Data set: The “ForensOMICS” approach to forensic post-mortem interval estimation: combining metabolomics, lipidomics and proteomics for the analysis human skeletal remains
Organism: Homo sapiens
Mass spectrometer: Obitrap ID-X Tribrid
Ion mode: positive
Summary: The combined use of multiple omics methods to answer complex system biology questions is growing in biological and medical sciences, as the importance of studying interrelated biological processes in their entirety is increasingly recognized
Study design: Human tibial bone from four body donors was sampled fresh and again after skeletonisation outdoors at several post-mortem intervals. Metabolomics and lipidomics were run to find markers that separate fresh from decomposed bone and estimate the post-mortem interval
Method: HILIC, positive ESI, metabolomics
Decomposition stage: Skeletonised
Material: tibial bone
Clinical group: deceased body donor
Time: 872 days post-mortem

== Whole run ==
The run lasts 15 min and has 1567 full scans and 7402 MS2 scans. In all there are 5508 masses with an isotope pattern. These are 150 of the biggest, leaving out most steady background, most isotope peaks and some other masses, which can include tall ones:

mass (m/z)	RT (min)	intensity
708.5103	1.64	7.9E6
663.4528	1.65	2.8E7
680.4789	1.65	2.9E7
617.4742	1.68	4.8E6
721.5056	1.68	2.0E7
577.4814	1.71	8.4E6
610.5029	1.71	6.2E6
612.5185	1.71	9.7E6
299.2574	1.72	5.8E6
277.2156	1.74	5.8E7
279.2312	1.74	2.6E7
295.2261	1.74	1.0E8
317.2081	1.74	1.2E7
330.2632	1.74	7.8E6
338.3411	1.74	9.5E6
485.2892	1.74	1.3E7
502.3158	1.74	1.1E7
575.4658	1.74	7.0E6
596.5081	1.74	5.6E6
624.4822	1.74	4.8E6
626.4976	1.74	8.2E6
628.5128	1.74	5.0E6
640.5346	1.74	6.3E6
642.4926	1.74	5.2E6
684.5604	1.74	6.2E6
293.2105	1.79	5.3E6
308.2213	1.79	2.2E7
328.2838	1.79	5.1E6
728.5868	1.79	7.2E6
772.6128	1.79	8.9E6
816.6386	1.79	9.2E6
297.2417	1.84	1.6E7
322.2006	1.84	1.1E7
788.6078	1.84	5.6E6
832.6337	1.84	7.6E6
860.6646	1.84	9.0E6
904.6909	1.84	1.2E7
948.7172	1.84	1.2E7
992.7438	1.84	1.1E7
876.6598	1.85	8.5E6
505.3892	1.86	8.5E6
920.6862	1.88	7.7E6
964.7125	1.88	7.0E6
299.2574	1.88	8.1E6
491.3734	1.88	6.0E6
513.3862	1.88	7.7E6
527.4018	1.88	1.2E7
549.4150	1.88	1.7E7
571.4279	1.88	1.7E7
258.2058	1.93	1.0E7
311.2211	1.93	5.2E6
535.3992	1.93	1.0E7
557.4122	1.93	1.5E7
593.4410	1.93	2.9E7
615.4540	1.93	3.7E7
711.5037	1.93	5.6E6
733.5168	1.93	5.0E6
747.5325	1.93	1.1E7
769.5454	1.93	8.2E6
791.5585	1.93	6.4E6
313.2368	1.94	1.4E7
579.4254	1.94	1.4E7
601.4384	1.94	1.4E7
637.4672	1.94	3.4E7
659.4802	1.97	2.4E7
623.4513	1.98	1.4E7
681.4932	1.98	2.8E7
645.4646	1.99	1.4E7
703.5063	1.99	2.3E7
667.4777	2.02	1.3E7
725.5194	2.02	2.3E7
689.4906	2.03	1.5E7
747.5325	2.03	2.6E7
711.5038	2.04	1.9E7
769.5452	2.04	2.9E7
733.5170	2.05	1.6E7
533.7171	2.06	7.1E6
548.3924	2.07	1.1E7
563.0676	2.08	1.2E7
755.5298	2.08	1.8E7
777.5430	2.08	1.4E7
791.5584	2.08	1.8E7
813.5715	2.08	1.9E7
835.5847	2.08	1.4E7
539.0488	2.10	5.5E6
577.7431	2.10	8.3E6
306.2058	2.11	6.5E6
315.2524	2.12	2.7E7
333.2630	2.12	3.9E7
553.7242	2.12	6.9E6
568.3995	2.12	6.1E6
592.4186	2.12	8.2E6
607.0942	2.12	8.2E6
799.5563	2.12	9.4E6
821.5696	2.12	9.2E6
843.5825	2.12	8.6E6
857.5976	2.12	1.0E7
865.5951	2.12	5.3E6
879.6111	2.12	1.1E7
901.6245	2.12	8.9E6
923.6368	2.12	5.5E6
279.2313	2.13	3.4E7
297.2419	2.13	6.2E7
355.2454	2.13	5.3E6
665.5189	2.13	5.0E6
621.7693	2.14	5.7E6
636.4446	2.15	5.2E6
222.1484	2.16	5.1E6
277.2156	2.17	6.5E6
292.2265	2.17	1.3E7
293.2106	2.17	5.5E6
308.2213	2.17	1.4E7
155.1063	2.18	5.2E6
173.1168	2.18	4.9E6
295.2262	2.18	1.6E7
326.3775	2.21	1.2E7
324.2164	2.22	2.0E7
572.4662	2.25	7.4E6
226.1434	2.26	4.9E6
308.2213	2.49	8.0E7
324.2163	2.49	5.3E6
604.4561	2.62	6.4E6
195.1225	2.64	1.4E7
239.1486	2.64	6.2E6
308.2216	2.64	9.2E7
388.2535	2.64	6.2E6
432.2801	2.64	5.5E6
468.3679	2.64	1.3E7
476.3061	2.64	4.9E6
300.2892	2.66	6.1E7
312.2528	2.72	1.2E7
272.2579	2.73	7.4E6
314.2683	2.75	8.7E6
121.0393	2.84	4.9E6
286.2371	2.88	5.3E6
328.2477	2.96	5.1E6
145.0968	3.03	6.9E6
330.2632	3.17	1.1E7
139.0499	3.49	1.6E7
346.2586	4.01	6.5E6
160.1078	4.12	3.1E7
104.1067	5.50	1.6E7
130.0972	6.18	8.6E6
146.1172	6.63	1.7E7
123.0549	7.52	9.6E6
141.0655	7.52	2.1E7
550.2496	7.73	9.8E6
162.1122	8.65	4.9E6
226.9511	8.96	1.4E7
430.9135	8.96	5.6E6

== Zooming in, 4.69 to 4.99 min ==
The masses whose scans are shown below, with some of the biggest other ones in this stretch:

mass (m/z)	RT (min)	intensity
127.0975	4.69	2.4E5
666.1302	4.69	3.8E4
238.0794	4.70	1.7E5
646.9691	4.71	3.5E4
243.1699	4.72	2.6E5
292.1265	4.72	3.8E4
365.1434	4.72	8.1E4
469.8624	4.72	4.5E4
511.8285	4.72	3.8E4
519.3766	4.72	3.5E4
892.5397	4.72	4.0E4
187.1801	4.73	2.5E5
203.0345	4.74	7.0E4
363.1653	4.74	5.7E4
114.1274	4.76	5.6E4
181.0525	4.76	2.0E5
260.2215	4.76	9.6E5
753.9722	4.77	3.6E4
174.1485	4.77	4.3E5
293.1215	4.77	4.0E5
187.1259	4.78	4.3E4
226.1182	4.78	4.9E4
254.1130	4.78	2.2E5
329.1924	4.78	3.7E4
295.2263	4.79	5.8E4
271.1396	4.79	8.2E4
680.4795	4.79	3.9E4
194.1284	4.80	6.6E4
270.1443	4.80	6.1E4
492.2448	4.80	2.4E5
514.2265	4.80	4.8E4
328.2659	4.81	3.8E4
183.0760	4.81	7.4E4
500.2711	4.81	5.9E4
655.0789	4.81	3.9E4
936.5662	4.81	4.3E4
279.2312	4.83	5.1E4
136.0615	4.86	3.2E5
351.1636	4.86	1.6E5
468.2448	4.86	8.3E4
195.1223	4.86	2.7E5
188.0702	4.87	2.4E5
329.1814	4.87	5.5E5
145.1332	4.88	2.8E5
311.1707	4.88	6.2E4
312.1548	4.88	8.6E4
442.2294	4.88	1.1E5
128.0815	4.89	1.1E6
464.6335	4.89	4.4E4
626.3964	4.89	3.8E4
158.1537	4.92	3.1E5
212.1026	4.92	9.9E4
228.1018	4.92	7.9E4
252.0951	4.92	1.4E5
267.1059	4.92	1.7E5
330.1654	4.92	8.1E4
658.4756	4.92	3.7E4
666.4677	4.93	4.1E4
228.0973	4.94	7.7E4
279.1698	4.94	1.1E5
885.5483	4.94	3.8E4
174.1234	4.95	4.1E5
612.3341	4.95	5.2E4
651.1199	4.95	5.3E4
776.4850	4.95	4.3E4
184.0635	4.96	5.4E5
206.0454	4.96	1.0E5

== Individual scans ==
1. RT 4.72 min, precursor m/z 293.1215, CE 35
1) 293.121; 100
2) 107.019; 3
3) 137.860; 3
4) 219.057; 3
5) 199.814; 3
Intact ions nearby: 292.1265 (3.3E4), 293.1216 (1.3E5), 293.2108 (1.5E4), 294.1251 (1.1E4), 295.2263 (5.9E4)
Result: Ion formula probably C11H18N4NaO4+. This scan alone may not settle the call.

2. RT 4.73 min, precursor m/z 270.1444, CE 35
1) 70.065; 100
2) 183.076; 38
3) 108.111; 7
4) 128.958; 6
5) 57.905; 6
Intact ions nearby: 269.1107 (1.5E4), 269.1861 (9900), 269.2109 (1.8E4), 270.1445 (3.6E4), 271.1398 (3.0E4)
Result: Ion formula probably C12H20N3O4+.
Assigned peaks:
  70.065: C4H8N+
  183.076: C8H11N2O3+

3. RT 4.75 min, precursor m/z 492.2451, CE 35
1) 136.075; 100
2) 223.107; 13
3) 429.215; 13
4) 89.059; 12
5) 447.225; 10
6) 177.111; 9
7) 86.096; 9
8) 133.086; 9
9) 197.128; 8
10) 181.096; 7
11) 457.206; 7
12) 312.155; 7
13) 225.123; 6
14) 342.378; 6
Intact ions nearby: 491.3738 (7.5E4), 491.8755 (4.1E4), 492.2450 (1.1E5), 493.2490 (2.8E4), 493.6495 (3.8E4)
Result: Likely formula C23H33N5O7 ([M+H]+, ion C23H34N5O7+). Likely class: Polypeptides.
Candidates for C23H33N5O7 [M+H]+, with the chance of each:
  CC(C)CC(NC(=O)C1CCC(=O)N1)C(=O)NC(CO)C(=O)NC(Cc1ccc(O)cc1)C(N)=O (in silico): 0.14
  other: 0.86
Assigned peaks:
  86.096: C5H12N+
  89.059: C4H9O2+
  133.086: C6H13O3+
  136.075: C8H10NO+
  177.111: C8H17O4+
  181.096: C9H13N2O2+
  197.128: C10H17N2O2+
  223.107: C11H15N2O3+
  225.123: C11H17N2O3+
  312.155: C14H22N3O5+
  457.206: C23H29N4O6+

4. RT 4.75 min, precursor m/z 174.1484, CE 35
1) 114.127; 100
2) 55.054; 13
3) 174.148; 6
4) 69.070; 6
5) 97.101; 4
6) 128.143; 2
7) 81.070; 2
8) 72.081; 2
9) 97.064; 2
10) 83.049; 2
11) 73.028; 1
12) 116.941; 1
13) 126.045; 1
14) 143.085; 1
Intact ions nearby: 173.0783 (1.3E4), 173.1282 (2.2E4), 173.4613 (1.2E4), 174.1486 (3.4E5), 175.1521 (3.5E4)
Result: Neutral formula C9H19NO2 ([M+H]+); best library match Imagabalin, SMILES CCCC(C)CC(N)CC(=O)O. A positional isomer or stereoisomer could give the same spectrum. Belongs to Organic acids and derivatives > Carboxylic acids and derivatives.
Assigned peaks:
  55.054: C4H7+
  69.070: C5H9+
  81.070: C6H9+
  83.049: C5H7O+
  97.064: C6H9O+
  97.101: C7H13+
  114.127: C7H16N+
  174.148: C9H20NO2+ precursor

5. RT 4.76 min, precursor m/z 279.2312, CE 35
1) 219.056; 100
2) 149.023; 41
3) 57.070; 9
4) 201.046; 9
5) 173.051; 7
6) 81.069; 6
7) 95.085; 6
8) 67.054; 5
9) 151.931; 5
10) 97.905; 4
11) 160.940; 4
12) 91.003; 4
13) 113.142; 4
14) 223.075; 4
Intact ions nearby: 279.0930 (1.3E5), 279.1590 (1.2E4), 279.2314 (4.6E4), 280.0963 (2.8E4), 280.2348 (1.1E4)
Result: Ion formula probably C18H31O2+. Another ion of the same compound would help confirm this. Some main peaks are unassigned, so the spectrum may be mixed. The spectrum may be mixed.

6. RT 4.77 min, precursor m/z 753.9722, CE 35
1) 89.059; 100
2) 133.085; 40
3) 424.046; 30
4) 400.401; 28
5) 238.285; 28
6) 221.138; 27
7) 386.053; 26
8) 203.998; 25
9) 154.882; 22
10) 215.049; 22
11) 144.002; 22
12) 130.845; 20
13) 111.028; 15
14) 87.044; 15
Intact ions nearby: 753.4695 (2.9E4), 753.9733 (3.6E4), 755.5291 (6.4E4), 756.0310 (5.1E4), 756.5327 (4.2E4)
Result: Unknown.

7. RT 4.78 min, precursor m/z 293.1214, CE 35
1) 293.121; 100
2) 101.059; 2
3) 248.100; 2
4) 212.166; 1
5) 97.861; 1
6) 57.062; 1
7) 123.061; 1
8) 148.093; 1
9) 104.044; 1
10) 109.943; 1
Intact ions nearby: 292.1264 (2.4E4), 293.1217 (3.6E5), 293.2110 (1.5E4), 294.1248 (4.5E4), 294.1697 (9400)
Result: Ion formula probably C11H18N4NaO4+. This scan alone may not settle the call.

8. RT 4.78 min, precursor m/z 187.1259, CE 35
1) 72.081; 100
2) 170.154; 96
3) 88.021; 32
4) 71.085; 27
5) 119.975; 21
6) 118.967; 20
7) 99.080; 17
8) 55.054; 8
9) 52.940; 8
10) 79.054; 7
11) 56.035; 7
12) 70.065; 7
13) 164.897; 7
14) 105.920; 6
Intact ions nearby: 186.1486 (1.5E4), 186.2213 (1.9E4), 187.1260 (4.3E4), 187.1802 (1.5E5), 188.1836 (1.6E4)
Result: [M+H]+ of C9H18N2S; best candidate, uncertain: 3-cyclohexyl-1,1-dimethylthiourea, CN(C)C(=S)NC1CCCCC1. This scan alone may not settle the call. The spectrum may be mixed.
Candidates for C9H18N2S [M+H]+, with the chance of each:
  3-cyclohexyl-1,1-dimethylthiourea, CN(C)C(=S)NC1CCCCC1: 0.69
  other: 0.31
Assigned peaks:
  55.054: C4H7+
  70.065: C4H8N+
  71.085: C5H11+
  72.081: C4H10N+
  79.054: C6H7+
  88.021: C3H6NS+

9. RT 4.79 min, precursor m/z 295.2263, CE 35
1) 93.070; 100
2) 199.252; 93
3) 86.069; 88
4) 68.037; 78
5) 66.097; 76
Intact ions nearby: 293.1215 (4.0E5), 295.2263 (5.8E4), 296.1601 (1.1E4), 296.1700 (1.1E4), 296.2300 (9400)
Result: The ion is C18H31O3+. This scan alone may not settle the call. Some main peaks are unassigned, so the spectrum may be mixed.

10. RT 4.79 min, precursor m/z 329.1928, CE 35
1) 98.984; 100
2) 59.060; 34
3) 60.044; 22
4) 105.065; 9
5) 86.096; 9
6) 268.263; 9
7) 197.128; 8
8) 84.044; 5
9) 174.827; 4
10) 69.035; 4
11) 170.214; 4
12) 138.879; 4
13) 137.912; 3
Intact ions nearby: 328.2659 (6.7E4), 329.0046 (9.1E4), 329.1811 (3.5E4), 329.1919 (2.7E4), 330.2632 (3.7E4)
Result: Unknown. The spectrum may be mixed.

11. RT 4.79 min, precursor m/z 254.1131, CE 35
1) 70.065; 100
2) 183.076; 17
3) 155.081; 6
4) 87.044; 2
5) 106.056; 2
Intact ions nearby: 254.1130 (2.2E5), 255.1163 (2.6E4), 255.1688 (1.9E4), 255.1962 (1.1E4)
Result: The ion is C11H16N3O4+. Likely class: Carboxylic acids and derivatives.
Assigned peaks:
  70.065: C4H8N+
  155.081: C7H11N2O2+
  183.076: C8H11N2O3+

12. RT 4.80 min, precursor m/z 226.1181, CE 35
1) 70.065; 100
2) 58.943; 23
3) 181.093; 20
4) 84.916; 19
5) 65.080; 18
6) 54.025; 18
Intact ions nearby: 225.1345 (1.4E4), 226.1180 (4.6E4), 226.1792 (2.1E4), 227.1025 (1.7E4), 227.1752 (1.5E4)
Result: Ion formula probably C10H16N3O3+. Likely class: Carboxylic acids and derivatives. The spectrum may be mixed.
Candidates, with the chance of each:
  glutaminylproline, NC(=O)CCC(N)C(=O)N1CCCC1C(=O)O as [M+H-H2O]+: 0.14
  1-(5-oxopyrrolidine-3-carbonyl)pyrrolidine-2-carboxamide, NC(=O)C1CCCN1C(=O)C1CNC(=O)C1 as [M+H]+: 0.05
  other: 0.81
Assigned peaks:
  70.065: C4H8N+

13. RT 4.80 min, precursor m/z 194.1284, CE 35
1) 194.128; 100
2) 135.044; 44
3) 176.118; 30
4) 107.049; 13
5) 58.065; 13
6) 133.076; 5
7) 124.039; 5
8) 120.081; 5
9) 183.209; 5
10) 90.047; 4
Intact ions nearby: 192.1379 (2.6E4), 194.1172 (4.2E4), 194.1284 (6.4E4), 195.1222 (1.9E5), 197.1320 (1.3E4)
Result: The ion is C10H16N3O+.
Assigned peaks:
  58.065: C3H8N+
  107.049: C7H7O+
  120.081: C8H10N+
  133.076: C8H9N2+
  176.118: C10H14N3+
  194.128: C10H16N3O+ precursor

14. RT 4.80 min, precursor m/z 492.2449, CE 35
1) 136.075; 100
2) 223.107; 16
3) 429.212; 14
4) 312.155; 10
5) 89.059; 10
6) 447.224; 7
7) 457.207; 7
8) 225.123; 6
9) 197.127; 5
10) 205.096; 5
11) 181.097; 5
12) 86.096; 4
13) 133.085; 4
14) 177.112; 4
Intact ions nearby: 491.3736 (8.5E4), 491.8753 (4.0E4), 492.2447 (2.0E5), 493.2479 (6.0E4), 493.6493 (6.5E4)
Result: Likely formula C23H33N5O7 ([M+H]+, ion C23H34N5O7+). Likely class: Polypeptides.
Candidates for C23H33N5O7 [M+H]+, with the chance of each:
  CC(C)CC(NC(=O)C1CCC(=O)N1)C(=O)NC(CO)C(=O)NC(Cc1ccc(O)cc1)C(N)=O (in silico): 0.14
  other: 0.86
Assigned peaks:
  86.096: C5H12N+
  89.059: C4H9O2+
  133.085: C6H13O3+
  136.075: C8H10NO+
  181.097: C9H13N2O2+
  197.127: C10H17N2O2+
  205.096: C11H13N2O2+
  223.107: C11H15N2O3+
  225.123: C11H17N2O3+
  312.155: C14H22N3O5+
  429.212: C22H29N4O5+
  457.207: C23H29N4O6+

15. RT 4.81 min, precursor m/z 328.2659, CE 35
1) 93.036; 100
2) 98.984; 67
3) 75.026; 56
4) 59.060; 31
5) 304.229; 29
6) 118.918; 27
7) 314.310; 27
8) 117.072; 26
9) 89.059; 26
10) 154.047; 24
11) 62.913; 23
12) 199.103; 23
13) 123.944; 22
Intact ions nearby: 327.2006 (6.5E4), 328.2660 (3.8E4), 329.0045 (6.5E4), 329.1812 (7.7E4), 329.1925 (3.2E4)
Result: No annotation. The spectrum may be mixed.

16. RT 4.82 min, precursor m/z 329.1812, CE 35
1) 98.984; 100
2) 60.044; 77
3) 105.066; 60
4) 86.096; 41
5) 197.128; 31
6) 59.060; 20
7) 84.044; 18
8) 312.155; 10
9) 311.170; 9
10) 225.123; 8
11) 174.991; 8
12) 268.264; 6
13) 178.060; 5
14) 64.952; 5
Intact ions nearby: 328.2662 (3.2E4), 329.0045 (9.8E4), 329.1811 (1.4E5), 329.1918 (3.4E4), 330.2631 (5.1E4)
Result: Likely formula C14H24N4O5 ([M+H]+, ion C14H25N4O5+).
Candidates for C14H24N4O5 [M+H]+, with the chance of each:
  CC(C)CC(NC(=O)C1CCC(=O)N1)C(=O)NC(CO)C(N)=O (in silico): 0.15
  other: 0.85
Assigned peaks:
  59.060: C2H7N2+
  60.044: C2H6NO+
  84.044: C4H6NO+
  86.096: C5H12N+
  105.066: C3H9N2O2+
  178.060: C8H8N3O2+
  197.128: C10H17N2O2+
  225.123: C11H17N2O3+
  311.170: C14H23N4O4+
  312.155: C14H22N3O5+

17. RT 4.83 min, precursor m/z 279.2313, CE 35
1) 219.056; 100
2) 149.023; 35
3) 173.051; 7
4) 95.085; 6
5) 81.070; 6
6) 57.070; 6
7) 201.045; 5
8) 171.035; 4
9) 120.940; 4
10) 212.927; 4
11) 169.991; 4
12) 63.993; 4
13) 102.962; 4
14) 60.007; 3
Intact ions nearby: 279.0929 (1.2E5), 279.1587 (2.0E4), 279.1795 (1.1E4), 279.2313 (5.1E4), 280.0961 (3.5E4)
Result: Ion formula probably C18H31O2+. Another ion of the same compound would help confirm this. The spectrum may be mixed.

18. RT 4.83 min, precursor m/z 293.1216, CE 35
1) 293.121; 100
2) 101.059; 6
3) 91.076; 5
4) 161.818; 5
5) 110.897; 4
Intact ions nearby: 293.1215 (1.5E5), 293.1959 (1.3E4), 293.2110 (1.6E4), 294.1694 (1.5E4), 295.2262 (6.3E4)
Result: Ion formula probably C11H18N4NaO4+. This scan alone may not settle the call.

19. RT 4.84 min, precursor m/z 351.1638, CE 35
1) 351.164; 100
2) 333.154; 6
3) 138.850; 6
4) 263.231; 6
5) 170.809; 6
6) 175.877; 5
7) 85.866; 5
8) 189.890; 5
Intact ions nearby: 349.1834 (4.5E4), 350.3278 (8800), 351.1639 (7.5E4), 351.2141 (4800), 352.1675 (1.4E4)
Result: Comes out with scan 16, and the two masses fit one molecule, C14H24N4O5, as [M+H]+ there and [M+Na]+ here. The ion is then C14H24N4NaO5+.

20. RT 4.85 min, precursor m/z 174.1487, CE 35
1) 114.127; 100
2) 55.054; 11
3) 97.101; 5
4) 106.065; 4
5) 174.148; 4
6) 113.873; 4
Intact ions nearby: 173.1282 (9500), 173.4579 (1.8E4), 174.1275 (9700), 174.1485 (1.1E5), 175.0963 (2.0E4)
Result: [M+H]+ of C9H19NO2, probably Imagabalin, CCCC(C)CC(N)CC(=O)O.
Candidates for C9H19NO2 [M+H]+, with the chance of each:
  Imagabalin, CCCC(C)CC(N)CC(=O)O: 0.73
  3R-Aminononanoic acid, CCCCCCC(N)CC(=O)O: 0.09
  other: 0.18
Assigned peaks:
  55.054: C4H7+
  97.101: C7H13+
  114.127: C7H16N+
  174.148: C9H20NO2+ precursor

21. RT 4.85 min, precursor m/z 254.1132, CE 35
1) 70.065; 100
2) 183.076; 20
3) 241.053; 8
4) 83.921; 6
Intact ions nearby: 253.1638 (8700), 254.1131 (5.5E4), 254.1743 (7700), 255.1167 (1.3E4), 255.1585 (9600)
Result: Ion formula probably C11H16N3O4+.
Assigned peaks:
  70.065: C4H8N+
  183.076: C8H11N2O3+

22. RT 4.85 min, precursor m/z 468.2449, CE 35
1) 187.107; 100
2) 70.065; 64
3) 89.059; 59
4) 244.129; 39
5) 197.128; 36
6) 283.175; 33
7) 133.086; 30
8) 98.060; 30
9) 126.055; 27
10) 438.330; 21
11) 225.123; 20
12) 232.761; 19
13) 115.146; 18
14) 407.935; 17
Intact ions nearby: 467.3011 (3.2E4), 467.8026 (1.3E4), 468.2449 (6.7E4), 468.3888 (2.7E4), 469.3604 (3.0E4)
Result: Ion formula probably C21H34N5O7+.
Assigned peaks:
  70.065: C4H8N+
  89.059: C4H9O2+
  98.060: C5H8NO+
  126.055: C6H8NO2+
  133.086: C6H13O3+
  187.107: C8H15N2O3+
  197.128: C10H17N2O2+
  225.123: C11H17N2O3+
  244.129: C10H18N3O4+

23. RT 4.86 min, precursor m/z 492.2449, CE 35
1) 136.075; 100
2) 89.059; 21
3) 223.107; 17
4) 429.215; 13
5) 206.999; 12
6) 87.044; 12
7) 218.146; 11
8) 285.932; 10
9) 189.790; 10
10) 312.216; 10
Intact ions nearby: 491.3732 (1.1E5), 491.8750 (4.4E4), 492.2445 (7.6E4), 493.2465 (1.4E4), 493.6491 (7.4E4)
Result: Ion formula probably C23H34N5O7+.
Assigned peaks:
  87.044: C4H7O2+
  89.059: C4H9O2+
  136.075: C8H10NO+
  223.107: C11H15N2O3+
  312.216: C17H30NO4+

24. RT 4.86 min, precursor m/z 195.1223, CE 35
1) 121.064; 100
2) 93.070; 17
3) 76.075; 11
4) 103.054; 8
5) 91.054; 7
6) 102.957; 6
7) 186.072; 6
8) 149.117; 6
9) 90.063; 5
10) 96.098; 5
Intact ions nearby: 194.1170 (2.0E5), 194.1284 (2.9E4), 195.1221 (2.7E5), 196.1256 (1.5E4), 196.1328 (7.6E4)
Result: No annotation.

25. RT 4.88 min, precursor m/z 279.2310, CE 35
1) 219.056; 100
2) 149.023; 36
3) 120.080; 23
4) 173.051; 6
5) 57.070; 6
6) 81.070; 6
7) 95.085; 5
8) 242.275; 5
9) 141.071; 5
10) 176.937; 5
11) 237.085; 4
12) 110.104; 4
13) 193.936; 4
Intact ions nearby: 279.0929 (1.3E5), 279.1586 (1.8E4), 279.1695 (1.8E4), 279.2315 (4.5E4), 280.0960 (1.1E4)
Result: No confident match or formula. The spectrum may be mixed.

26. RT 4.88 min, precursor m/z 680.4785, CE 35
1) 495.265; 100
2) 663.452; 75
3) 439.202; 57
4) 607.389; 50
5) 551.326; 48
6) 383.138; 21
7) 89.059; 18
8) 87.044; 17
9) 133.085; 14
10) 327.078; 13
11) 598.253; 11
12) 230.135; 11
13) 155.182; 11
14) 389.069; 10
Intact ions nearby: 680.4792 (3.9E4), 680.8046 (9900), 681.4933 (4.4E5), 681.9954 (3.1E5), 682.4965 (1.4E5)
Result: Likely formula C42H63O4P ([M+NH4]+, ion C42H67NO4P+). Likely class: Organic phosphoric acids and derivatives.
Assigned peaks:
  327.078: C18H16O4P+
  439.202: C26H32O4P+
  495.265: C30H40O4P+
  551.326: C34H48O4P+
  607.389: C38H56O4P+
  663.452: C42H64O4P+

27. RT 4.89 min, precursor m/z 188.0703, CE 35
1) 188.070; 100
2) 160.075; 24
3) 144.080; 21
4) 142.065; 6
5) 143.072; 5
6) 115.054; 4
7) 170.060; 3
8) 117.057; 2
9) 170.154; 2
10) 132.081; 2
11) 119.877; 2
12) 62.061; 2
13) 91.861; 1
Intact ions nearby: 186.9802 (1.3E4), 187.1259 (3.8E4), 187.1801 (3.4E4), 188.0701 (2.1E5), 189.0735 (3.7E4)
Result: The ion is C11H10NO2+. Likely class: Quinolines and derivatives.
Assigned peaks:
  115.054: C9H7+
  132.081: C9H10N+
  142.065: C10H8N+
  143.072: C10H9N+•
  144.080: C10H10N+
  160.075: C10H10NO+
  170.060: C11H8NO+
  188.070: C11H10NO2+ precursor

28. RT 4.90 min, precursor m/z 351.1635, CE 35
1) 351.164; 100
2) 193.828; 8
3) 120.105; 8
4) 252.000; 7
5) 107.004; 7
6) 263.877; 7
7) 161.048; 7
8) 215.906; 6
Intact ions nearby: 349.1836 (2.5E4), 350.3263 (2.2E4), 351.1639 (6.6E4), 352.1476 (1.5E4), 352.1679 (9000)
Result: Appears at about the same time as scan 16, and the two masses fit one molecule, C14H24N4O5, as [M+H]+ there and [M+Na]+ here. The ion is then C14H24N4NaO5+.

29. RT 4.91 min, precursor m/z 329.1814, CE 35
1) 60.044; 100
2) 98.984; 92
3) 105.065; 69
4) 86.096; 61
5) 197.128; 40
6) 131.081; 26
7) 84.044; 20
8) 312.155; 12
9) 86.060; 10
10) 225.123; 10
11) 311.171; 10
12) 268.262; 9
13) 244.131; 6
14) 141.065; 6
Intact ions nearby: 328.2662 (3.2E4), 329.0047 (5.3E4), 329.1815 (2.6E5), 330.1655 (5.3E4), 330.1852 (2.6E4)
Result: Likely formula C14H24N4O5 ([M+H]+, ion C14H25N4O5+).
Assigned peaks:
  60.044: C2H6NO+
  84.044: C4H6NO+
  86.060: C4H8NO+
  86.096: C5H12N+
  105.065: C3H9N2O2+
  131.081: C5H11N2O2+
  141.065: C6H9N2O2+
  197.128: C10H17N2O2+
  225.123: C11H17N2O3+
  311.171: C14H23N4O4+
  312.155: C14H22N3O5+

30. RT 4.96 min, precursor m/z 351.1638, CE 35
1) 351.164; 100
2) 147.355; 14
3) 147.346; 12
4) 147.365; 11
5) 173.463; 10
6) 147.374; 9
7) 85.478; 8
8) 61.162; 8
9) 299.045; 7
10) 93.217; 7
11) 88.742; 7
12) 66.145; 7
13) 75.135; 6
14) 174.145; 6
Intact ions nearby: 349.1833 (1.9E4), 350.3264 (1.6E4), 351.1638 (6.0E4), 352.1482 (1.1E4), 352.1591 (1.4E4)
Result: Elutes with scan 16, and the two masses fit one molecule, C14H24N4O5, as [M+H]+ there and [M+Na]+ here. The ion is then C14H24N4NaO5+.

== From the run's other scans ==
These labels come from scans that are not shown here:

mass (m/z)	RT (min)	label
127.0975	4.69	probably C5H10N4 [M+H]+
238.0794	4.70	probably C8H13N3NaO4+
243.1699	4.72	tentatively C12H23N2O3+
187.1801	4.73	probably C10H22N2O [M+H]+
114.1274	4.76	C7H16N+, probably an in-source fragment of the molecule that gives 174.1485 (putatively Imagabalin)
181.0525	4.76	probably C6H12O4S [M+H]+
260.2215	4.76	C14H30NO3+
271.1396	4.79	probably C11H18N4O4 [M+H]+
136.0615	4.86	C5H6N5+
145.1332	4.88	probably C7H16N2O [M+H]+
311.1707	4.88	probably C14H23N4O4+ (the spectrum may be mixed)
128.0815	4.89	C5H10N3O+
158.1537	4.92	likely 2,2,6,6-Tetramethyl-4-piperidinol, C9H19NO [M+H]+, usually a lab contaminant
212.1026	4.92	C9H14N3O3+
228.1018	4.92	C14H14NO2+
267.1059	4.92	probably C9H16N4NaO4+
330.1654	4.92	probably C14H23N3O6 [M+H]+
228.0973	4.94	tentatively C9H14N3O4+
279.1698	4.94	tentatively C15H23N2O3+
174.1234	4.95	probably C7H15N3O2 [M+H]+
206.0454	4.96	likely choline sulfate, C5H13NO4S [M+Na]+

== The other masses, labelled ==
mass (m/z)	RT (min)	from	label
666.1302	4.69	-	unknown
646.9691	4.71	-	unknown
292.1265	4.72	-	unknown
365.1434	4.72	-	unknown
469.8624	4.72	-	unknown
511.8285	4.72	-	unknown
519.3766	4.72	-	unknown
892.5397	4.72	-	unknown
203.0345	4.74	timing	probably [M+Na]+ of the molecule that gives 181.0525 (C6H12O4S)
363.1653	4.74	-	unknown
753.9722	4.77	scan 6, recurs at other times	unknown (perhaps background, or a peak's tail)
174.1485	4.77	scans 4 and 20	putatively Imagabalin, C9H19NO2 [M+H]+
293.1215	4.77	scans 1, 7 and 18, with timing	probably [M+Na]+ of the molecule that gives 271.1396 (C11H18N4O4)
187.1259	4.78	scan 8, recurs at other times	tentatively 3-cyclohexyl-1,1-dimethylthiourea, C9H18N2S [M+H]+ (the spectrum may be mixed) (perhaps background, or a peak's tail)
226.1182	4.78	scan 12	tentatively C10H16N3O3+ (the spectrum may be mixed)
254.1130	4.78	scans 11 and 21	C11H16N3O4+
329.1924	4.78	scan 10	unknown
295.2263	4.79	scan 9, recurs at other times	probably C18H31O3+ (the spectrum may be mixed) (perhaps background, or a peak's tail)
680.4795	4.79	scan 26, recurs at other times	probably C42H63O4P [M+NH4]+ (perhaps background, or a peak's tail)
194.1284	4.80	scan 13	C10H16N3O+
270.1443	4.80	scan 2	tentatively C12H20N3O4+
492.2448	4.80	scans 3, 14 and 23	probably C23H33N5O7 [M+H]+
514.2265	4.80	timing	probably [M+Na]+ of the molecule that gives 492.2448 (C23H33N5O7)
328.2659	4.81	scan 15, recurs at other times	unknown (perhaps background, or a peak's tail)
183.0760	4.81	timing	probably an in-source fragment of the molecule that gives 254.1130 (C11H16N3O4+)
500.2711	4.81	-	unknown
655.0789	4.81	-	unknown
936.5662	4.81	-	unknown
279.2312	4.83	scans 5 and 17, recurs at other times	tentatively C18H31O2+ (the spectrum may be mixed) (perhaps background, or a peak's tail)
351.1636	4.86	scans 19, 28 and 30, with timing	probably [M+Na]+ of the molecule that gives 329.1814 (C14H24N4O5)
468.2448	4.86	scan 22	tentatively C21H34N5O7+
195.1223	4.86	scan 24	unknown
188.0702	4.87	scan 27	C11H10NO2+
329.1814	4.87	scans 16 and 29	probably C14H24N4O5 [M+H]+
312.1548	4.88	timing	probably [M+H-NH3]+ of the molecule that gives 329.1814 (C14H24N4O5)
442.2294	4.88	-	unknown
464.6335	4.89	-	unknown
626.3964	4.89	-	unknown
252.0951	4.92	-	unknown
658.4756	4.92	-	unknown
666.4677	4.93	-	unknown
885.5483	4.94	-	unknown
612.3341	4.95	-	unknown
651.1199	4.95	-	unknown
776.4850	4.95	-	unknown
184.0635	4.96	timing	probably [M+H]+ of the molecule that gives 206.0454 (likely choline sulfate)

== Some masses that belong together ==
- At 4.76 min, 2 masses probably come from one molecule, C6H12O4S: 181.0525 [M+H]+ and 203.0345 [M+Na]+.
- At 4.77 min, 2 masses probably come from one molecule, putatively Imagabalin (C9H19NO2): 174.1485 [M+H]+ and 114.1274 fragment.
- At 4.79 min, 2 masses probably come from one molecule, C11H18N4O4: 271.1396 [M+H]+ and 293.1215 [M+Na]+.
- At 4.80 min, 2 masses probably come from one molecule, C23H33N5O7: 492.2448 [M+H]+ and 514.2265 [M+Na]+.
- At 4.87 min, 3 masses probably come from one molecule, C14H24N4O5: 329.1814 [M+H]+, 351.1636 [M+Na]+ and 312.1548 [M+H-NH3]+.
- At 4.96 min, 2 masses probably come from one molecule, likely choline sulfate (C5H13NO4S): 206.0454 [M+Na]+ and 184.0635 [M+H]+.